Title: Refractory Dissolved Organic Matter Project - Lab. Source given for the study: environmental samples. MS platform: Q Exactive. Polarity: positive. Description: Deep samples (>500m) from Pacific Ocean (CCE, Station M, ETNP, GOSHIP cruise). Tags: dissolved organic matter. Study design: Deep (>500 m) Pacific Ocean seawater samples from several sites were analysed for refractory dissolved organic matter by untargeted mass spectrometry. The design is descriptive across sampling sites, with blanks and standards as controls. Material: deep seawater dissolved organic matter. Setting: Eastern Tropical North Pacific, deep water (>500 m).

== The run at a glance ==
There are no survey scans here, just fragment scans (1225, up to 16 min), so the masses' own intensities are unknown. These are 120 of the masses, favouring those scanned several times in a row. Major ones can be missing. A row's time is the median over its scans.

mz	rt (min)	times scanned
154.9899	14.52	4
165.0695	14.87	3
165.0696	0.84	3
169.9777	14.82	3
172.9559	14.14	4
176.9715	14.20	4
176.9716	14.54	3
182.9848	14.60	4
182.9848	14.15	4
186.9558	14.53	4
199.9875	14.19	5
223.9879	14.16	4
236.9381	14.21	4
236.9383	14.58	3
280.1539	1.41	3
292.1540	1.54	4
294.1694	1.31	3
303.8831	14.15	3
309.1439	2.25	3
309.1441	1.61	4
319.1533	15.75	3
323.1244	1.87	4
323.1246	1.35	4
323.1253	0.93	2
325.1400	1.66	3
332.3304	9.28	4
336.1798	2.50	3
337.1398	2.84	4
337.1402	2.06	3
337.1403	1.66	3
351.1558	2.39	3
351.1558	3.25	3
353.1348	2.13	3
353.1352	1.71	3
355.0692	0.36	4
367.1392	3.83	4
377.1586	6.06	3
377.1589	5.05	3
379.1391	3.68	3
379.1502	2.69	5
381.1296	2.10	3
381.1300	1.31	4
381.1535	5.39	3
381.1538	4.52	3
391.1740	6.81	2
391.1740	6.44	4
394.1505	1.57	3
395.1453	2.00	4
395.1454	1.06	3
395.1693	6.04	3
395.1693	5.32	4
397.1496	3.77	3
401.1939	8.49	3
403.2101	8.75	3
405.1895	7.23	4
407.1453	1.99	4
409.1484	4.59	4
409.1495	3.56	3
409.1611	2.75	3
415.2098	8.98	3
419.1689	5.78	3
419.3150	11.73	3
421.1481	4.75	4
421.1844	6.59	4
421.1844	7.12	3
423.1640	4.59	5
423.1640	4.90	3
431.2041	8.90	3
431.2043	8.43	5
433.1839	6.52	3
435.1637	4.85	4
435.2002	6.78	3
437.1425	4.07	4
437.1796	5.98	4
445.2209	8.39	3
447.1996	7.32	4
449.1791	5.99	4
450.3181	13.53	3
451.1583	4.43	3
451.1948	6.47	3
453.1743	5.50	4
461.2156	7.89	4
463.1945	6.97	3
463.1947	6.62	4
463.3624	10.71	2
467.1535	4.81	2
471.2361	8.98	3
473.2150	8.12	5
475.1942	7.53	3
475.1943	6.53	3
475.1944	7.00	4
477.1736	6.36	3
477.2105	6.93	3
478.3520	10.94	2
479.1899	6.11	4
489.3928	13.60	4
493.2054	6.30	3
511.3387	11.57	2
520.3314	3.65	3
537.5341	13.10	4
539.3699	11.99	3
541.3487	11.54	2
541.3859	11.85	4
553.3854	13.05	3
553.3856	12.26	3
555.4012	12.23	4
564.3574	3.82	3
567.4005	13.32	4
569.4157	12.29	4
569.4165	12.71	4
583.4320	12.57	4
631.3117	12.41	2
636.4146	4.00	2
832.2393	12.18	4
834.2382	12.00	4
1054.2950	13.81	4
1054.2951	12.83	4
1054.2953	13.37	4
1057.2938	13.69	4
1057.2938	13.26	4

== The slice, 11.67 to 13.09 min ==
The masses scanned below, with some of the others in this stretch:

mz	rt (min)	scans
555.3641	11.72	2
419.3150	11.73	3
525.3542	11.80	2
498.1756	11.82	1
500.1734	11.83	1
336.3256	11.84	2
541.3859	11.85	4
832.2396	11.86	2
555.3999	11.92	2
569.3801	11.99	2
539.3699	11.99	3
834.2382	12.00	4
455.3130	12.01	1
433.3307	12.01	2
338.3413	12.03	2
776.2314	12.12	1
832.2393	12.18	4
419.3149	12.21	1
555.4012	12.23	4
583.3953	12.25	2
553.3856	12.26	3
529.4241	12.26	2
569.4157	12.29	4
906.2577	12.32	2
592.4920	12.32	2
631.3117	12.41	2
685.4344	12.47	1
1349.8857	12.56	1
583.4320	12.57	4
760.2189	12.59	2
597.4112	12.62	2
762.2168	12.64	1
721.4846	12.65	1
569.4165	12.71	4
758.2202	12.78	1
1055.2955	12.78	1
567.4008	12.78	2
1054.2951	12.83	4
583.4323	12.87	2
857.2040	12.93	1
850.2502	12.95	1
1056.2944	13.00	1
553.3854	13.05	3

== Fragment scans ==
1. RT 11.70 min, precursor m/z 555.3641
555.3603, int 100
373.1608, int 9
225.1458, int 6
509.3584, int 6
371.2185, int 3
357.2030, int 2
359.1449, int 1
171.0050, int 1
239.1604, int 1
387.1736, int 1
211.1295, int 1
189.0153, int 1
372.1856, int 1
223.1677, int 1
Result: Likely formula C32H52O6 ([M+Na]+, ion C32H52NaO6+). Confidence 0.85.
Peak formulas, by exact mass:
- m/z 189.0153 C8H6NaO4+
- m/z 211.1295 C10H20NaO3+
- m/z 223.1677 C14H23O2+
- m/z 225.1458 C11H22NaO3+
- m/z 239.1604 C12H24NaO3+
- m/z 359.1449 C18H24NaO6+ loss of C14H28
- m/z 373.1608 C19H26NaO6+ loss of C13H26
- m/z 509.3584 C31H50NaO4+ loss of CH2O2
- m/z 555.3603 C32H52NaO6+ precursor

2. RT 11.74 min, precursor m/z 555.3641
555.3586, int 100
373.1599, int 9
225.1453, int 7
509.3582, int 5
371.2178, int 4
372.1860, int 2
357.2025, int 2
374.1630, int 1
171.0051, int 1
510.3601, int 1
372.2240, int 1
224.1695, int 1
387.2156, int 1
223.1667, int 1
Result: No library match. Tentative formulas, best first: C32H52NaO6+, score 0.10. Losses from the precursor: CH2O2 to 509.3582.

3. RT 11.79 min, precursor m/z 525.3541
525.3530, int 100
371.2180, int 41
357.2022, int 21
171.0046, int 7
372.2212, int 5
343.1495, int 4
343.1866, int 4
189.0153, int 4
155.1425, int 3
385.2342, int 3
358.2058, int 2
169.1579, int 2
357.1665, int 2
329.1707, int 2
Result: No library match. Tentative formulas, best first: C26H54O8P+, score 0.73; C31H50NaO5+, score 0.20. If right, neutral C26H53O8P, [M+H]+. If C26H54O8P+: peaks explained: 385.2342 C17H38O7P+, 371.2180 C16H36O7P+, 357.2022 C15H34O7P+, 357.1665 C14H30O8P+, 343.1866 C14H32O7P+, 343.1495 C13H28O8P+, 189.0153 C3H10O7P+, 171.0046 C3H8O6P+, 169.1579 C11H21O+, 155.1425 C10H19O+.

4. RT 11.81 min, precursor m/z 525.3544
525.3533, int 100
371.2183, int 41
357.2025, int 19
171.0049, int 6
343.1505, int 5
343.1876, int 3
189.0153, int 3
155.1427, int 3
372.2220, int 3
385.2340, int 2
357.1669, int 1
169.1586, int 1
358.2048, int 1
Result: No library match. Tentative formulas, best first: C26H54O8P+, score 0.76; C31H50NaO5+, score 0.10. If right, neutral C26H53O8P, [M+H]+. If C26H54O8P+: fragments: 385.2340 C17H38O7P+, 371.2183 C16H36O7P+, 357.2025 C15H34O7P+, 343.1876 C14H32O7P+, 343.1505 C13H28O8P+, 189.0153 C3H10O7P+, 171.0049 C3H8O6P+, 155.1427 C10H19O+.

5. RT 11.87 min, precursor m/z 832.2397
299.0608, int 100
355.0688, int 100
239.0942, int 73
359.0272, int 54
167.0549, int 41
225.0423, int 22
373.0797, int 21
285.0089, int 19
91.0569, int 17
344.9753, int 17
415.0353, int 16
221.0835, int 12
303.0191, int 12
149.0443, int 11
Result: Likely siloxane background ion. Confidence 0.95.

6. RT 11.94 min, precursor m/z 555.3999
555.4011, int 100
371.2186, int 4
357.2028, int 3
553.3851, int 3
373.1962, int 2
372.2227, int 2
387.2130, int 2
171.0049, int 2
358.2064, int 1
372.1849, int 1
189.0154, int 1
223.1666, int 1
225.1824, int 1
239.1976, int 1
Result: Likely formula C33H56O5 ([M+Na]+, ion C33H56NaO5+). Confidence 0.95. Likely class: Benzene and substituted derivatives.
Peak formulas, by exact mass:
- m/z 189.0154 C8H6NaO4+
- m/z 223.1666 C12H24NaO2+
- m/z 225.1824 C12H26NaO2+
- m/z 239.1976 C13H28NaO2+
- m/z 357.2028 C20H30NaO4+ loss of C13H26O
- m/z 371.2186 C21H32NaO4+ loss of C12H24O
- m/z 373.1962 C20H30NaO5+ loss of C13H26
- m/z 387.2130 C21H32NaO5+ loss of C12H24
- m/z 555.4011 C33H56NaO5+ precursor

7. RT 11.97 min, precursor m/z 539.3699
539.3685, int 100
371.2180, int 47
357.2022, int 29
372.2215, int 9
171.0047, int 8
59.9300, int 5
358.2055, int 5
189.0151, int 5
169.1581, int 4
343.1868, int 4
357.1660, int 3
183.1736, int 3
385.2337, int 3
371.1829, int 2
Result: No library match. Tentative formulas, best first: C32H52NaO5+, score 0.09. Fragments with one fitting formula: 169.1581 C11H21O+.

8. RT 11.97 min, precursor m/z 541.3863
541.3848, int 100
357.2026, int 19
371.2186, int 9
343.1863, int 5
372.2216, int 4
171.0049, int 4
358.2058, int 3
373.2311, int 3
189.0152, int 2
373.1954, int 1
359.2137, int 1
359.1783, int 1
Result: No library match. Tentative formulas, best first: C27H58O8P+, score 0.36.

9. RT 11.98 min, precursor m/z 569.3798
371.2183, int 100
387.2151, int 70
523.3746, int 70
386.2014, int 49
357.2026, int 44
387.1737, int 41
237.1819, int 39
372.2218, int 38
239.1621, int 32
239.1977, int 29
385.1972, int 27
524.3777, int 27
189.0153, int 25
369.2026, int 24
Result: Likely formula C33H54O6 ([M+Na]+, ion C33H54NaO6+). Confidence 0.78.
Peak formulas, by exact mass:
- m/z 189.0153 C8H6NaO4+
- m/z 237.1819 C13H26NaO2+
- m/z 239.1977 C13H28NaO2+
- m/z 357.2026 C20H30NaO4+
- m/z 369.2026 C21H30NaO4+
- m/z 371.2183 C21H32NaO4+ loss of C12H22O2
- m/z 385.1972 C21H30NaO5+ loss of C12H24O
- m/z 387.2151 C23H31O5+
- m/z 523.3746 C32H52NaO4+ loss of CH2O2

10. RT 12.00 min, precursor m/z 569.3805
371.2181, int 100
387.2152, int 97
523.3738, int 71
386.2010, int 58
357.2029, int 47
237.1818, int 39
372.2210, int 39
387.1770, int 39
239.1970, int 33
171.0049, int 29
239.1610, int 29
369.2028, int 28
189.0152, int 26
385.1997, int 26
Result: Likely formula C33H54O6 ([M+Na]+, ion C33H54NaO6+). Confidence 0.78.
Peak formulas, by exact mass:
- m/z 189.0152 C8H6NaO4+
- m/z 237.1818 C13H26NaO2+
- m/z 239.1610 C12H24NaO3+
- m/z 239.1970 C13H28NaO2+
- m/z 357.2029 C20H30NaO4+
- m/z 369.2028 C21H30NaO4+
- m/z 371.2181 C21H32NaO4+ loss of C12H22O2
- m/z 387.1770 C20H28NaO6+ loss of C13H26
- m/z 387.2152 C23H31O5+
- m/z 523.3738 C32H52NaO4+ loss of CH2O2

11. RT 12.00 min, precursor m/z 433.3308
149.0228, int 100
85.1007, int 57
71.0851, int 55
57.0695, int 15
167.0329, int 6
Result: Likely formula C27H44O4 ([M+H]+, ion C27H45O4+). Confidence 0.91. Likely class: Benzene and substituted derivatives.
Peak formulas, by exact mass:
- m/z 57.0695 C4H9+
- m/z 71.0851 C5H11+
- m/z 85.1007 C6H13+
- m/z 149.0228 C8H5O3+
- m/z 167.0329 C8H7O4+
Possible structures for C27H44O4 [M+H]+ (probability):
- CC(C)CCCCCCCOC(=O)c1ccccc1C(=O)OCCCCCCC(C)C 0.14
- 2-O-decyl 1-O-nonyl benzene-1,2-dicarboxylate, CCCCCCCCCCOC(=O)c1ccccc1C(=O)OCCCCCCCCC 0.09
- not listed 0.77

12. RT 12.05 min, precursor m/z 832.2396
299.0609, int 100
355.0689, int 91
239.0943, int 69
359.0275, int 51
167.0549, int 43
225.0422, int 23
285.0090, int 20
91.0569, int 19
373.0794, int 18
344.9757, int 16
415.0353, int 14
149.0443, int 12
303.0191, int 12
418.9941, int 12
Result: Likely siloxane background ion. Confidence 0.95.

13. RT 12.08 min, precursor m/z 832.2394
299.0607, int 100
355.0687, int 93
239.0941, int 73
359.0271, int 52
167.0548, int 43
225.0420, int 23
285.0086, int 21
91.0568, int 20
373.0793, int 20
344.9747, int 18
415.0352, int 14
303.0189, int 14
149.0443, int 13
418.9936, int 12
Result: Likely siloxane background ion. Confidence 0.95.

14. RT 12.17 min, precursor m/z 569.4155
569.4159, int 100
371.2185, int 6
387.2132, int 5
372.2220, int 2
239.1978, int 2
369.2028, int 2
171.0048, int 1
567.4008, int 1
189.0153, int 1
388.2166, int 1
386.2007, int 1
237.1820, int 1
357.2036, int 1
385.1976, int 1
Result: Likely formula C34H58O5 ([M+Na]+, ion C34H58NaO5+). Confidence 0.97.
Peak formulas, by exact mass:
- m/z 189.0153 C8H6NaO4+
- m/z 237.1820 C13H26NaO2+
- m/z 239.1978 C13H28NaO2+
- m/z 357.2036 C20H30NaO4+
- m/z 369.2028 C21H30NaO4+
- m/z 371.2185 C21H32NaO4+ loss of C13H26O
- m/z 385.1976 C21H30NaO5+ loss of C13H28
- m/z 387.2132 C21H32NaO5+ loss of C13H26
- m/z 569.4159 C34H58NaO5+ precursor

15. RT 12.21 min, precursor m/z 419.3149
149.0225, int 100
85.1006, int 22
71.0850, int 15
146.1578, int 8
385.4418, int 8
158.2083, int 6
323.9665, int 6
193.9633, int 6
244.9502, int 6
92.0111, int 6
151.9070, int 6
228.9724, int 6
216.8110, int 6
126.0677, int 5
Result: Likely formula C26H42O4 ([M+H]+, ion C26H43O4+). Confidence 0.81. Likely class: Benzene and substituted derivatives.
Peak formulas, by exact mass:
- m/z 71.0850 C5H11+
- m/z 85.1006 C6H13+
- m/z 149.0225 C8H5O3+
Possible structures for C26H42O4 [M+H]+ (probability):
- Diisononyl phthalate, CC(C)CCCCCCOC(=O)c1ccccc1C(=O)OCCCCCCC(C)C 0.06
- Maxacalcitol, C=C1C(=CC=C2CCCC3(C)C2CCC3C(C)OCCC(C)(C)O)CC(O)CC1O 0.06
- Octyl decyl phthalate, CCCCCCCCCCOC(=O)c1ccccc1C(=O)OCCCCCCCC 0.05
- Dinonyl phthalate, CCCCCCCCCOC(=O)c1ccccc1C(=O)OCCCCCCCCC 0.04
- not listed 0.79

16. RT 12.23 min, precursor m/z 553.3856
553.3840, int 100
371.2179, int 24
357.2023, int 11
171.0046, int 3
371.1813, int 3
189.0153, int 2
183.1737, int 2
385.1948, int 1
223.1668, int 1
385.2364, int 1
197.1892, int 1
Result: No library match. Tentative formulas, best first: C33H54NaO5+, score 0.21.

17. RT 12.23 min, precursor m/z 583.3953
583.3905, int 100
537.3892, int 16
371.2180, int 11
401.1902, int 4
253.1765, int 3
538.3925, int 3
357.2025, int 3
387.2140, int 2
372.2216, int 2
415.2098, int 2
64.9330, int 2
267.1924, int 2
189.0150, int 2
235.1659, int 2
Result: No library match. Tentative formulas, best first: C34H56NaO6+, score 0.25. Losses from the precursor: CH2O2 to 537.3892.

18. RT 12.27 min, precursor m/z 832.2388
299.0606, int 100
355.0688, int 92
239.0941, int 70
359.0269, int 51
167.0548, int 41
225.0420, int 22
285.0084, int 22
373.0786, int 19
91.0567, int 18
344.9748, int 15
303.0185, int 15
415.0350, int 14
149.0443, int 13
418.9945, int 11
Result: Likely siloxane background ion. Confidence 0.95.

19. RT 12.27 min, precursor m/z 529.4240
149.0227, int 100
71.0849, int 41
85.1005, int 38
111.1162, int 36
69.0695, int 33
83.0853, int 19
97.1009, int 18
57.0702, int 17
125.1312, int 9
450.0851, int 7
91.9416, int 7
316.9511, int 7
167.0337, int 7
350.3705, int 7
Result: Ion formula C34H57O4+; adduct and structure open. Confidence 1.00. Likely class: Benzene and substituted derivatives.
Peak formulas, by exact mass:
- m/z 57.0702 C4H9+
- m/z 69.0695 C5H9+
- m/z 71.0849 C5H11+
- m/z 83.0853 C6H11+
- m/z 85.1005 C6H13+
- m/z 97.1009 C7H13+
- m/z 111.1162 C8H15+
- m/z 125.1312 C9H17+
- m/z 149.0227 C8H5O3+
- m/z 167.0337 C8H7O4+

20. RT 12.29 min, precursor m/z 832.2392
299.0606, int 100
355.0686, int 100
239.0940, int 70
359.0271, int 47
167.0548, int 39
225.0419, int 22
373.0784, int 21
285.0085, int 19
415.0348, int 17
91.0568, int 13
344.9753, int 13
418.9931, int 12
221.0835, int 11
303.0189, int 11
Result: Likely siloxane background ion. Confidence 0.95.

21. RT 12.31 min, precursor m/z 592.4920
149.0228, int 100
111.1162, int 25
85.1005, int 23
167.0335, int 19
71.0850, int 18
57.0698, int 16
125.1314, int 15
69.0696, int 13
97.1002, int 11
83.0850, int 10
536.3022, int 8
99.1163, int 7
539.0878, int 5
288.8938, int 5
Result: Likely formula C36H62O5 ([M+NH4]+, ion C36H66NO5+). Confidence 0.86. Likely class: Benzene and substituted derivatives.
Peak formulas, by exact mass:
- m/z 57.0698 C4H9+
- m/z 69.0696 C5H9+
- m/z 71.0850 C5H11+
- m/z 83.0850 C6H11+
- m/z 85.1005 C6H13+
- m/z 97.1002 C7H13+
- m/z 99.1163 C7H15+
- m/z 111.1162 C8H15+
- m/z 125.1314 C9H17+
- m/z 149.0228 C8H5O3+
- m/z 167.0335 C8H7O4+

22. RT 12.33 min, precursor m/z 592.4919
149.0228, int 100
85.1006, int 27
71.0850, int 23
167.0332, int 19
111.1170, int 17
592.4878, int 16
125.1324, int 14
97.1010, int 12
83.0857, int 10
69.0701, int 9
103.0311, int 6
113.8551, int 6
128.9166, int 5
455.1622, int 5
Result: Likely formula C36H62O5 ([M+NH4]+, ion C36H66NO5+). Confidence 0.86. Likely class: Benzene and substituted derivatives.
Peak formulas, by exact mass:
- m/z 69.0701 C5H9+
- m/z 71.0850 C5H11+
- m/z 83.0857 C6H11+
- m/z 85.1006 C6H13+
- m/z 97.1010 C7H13+
- m/z 111.1170 C8H15+
- m/z 125.1324 C9H17+
- m/z 149.0228 C8H5O3+
- m/z 167.0332 C8H7O4+
- m/z 592.4878 C36H66NO5+ precursor

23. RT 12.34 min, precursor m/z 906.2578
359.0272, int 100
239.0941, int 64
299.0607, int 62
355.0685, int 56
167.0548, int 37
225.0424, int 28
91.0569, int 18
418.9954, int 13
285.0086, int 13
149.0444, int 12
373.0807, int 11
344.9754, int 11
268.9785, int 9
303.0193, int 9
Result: Likely siloxane background ion. Confidence 0.95.

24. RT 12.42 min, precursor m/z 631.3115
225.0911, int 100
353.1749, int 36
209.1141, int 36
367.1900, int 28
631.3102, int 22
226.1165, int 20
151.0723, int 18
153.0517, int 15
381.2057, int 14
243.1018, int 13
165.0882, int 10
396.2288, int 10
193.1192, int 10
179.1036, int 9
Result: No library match. Tentative formulas, best first: C29H52NaO11S+, score 0.29.

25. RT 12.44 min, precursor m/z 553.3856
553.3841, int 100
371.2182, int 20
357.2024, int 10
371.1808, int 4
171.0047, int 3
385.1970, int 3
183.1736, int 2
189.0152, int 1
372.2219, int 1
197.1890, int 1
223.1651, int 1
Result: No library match. Tentative formulas, best first: C33H54NaO5+, score 0.21.

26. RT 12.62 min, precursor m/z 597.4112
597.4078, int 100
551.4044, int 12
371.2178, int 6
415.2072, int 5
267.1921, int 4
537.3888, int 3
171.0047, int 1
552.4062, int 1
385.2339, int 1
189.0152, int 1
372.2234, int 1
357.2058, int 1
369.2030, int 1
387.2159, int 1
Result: Likely formula C35H58O6 ([M+Na]+, ion C35H58NaO6+). Confidence 0.96. Likely class: Benzene and substituted derivatives.
Peak formulas, by exact mass:
- m/z 189.0152 C8H6NaO4+
- m/z 267.1921 C14H28NaO3+
- m/z 357.2058 C22H29O4+
- m/z 369.2030 C21H30NaO4+
- m/z 371.2178 C21H32NaO4+
- m/z 385.2339 C22H34NaO4+
- m/z 387.2159 C23H31O5+
- m/z 415.2072 C22H32NaO6+ loss of C13H26
- m/z 537.3888 C33H54NaO4+ loss of C2H4O2
- m/z 551.4044 C34H56NaO4+ loss of CH2O2
- m/z 597.4078 C35H58NaO6+ precursor

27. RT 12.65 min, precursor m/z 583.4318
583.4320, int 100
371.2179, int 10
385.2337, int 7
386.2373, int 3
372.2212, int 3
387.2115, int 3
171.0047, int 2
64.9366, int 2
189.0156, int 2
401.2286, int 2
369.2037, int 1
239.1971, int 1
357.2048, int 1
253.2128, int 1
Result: Likely formula C35H60O5 ([M+Na]+, ion C35H60NaO5+). Confidence 0.90.
Peak formulas, by exact mass:
- m/z 189.0156 C8H6NaO4+
- m/z 239.1971 C13H28NaO2+
- m/z 253.2128 C14H30NaO2+
- m/z 371.2179 C21H32NaO4+
- m/z 385.2337 C22H34NaO4+ loss of C13H26O
- m/z 387.2115 C21H32NaO5+ loss of C14H28
- m/z 401.2286 C22H34NaO5+ loss of C13H26
- m/z 583.4320 C35H60NaO5+ precursor

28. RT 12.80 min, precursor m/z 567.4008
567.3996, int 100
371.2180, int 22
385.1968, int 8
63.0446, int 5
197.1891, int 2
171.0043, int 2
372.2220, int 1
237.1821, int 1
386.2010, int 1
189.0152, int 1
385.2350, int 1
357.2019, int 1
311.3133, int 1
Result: Ion formula probably C34H56NaO5+. Confidence 0.63.
Peak formulas, by exact mass:
- m/z 63.0446 C2H7O2+
- m/z 189.0152 C8H6NaO4+
- m/z 197.1891 C13H25O+
- m/z 237.1821 C13H26NaO2+
- m/z 371.2180 C21H32NaO4+ loss of C13H24O
- m/z 385.1968 C21H30NaO5+ loss of C13H26
- m/z 567.3996 C34H56NaO5+ precursor

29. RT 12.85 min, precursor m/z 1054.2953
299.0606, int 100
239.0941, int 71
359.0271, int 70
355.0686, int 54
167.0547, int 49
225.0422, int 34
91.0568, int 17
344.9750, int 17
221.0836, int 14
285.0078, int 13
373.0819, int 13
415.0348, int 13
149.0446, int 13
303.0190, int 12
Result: Likely siloxane background ion. Confidence 0.95.

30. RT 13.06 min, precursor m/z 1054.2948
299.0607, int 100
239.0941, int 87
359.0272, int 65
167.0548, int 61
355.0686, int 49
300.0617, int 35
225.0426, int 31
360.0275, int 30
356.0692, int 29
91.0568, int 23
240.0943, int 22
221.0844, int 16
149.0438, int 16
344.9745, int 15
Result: Likely siloxane background ion. Confidence 0.95.

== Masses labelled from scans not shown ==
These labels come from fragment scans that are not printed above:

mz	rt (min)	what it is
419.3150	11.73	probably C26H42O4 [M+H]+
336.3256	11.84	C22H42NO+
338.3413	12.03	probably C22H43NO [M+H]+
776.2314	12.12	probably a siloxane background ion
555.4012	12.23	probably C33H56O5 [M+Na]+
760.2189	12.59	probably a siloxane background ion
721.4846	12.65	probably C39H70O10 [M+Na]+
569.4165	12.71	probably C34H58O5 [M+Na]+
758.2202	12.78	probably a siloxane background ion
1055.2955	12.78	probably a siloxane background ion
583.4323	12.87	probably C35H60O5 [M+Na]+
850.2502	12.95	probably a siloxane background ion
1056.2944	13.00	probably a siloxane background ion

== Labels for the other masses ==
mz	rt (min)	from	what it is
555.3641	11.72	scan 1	probably C32H52O6 [M+Na]+
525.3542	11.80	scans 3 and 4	unknown
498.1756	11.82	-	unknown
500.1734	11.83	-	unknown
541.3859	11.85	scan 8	unknown
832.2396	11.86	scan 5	probably a siloxane background ion
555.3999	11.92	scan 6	probably C33H56O5 [M+Na]+
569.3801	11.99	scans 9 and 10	probably C33H54O6 [M+Na]+
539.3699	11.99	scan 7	unknown
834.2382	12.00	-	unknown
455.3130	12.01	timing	probably [M+Na]+ of the molecule that gives 433.3307 (C27H44O4)
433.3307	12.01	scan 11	probably C27H44O4 [M+H]+
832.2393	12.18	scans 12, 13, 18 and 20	probably a siloxane background ion
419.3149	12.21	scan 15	probably C26H42O4 [M+H]+
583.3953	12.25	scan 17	unknown
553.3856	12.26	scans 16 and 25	unknown
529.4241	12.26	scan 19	C34H57O4+
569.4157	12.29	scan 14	probably C34H58O5 [M+Na]+
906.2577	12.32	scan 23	probably a siloxane background ion
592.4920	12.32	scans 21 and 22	probably C36H62O5 [M+NH4]+
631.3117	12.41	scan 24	unknown
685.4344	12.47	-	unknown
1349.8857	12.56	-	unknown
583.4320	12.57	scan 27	probably C35H60O5 [M+Na]+
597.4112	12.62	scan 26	probably C35H58O6 [M+Na]+
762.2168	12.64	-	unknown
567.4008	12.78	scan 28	tentatively C34H56NaO5+
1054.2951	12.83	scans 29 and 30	probably a siloxane background ion
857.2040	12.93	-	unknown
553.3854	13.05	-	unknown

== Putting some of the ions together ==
- At 12.01 min, 2 masses probably come from one molecule, C27H44O4: 433.3307 [M+H]+ and 455.3130 [M+Na]+.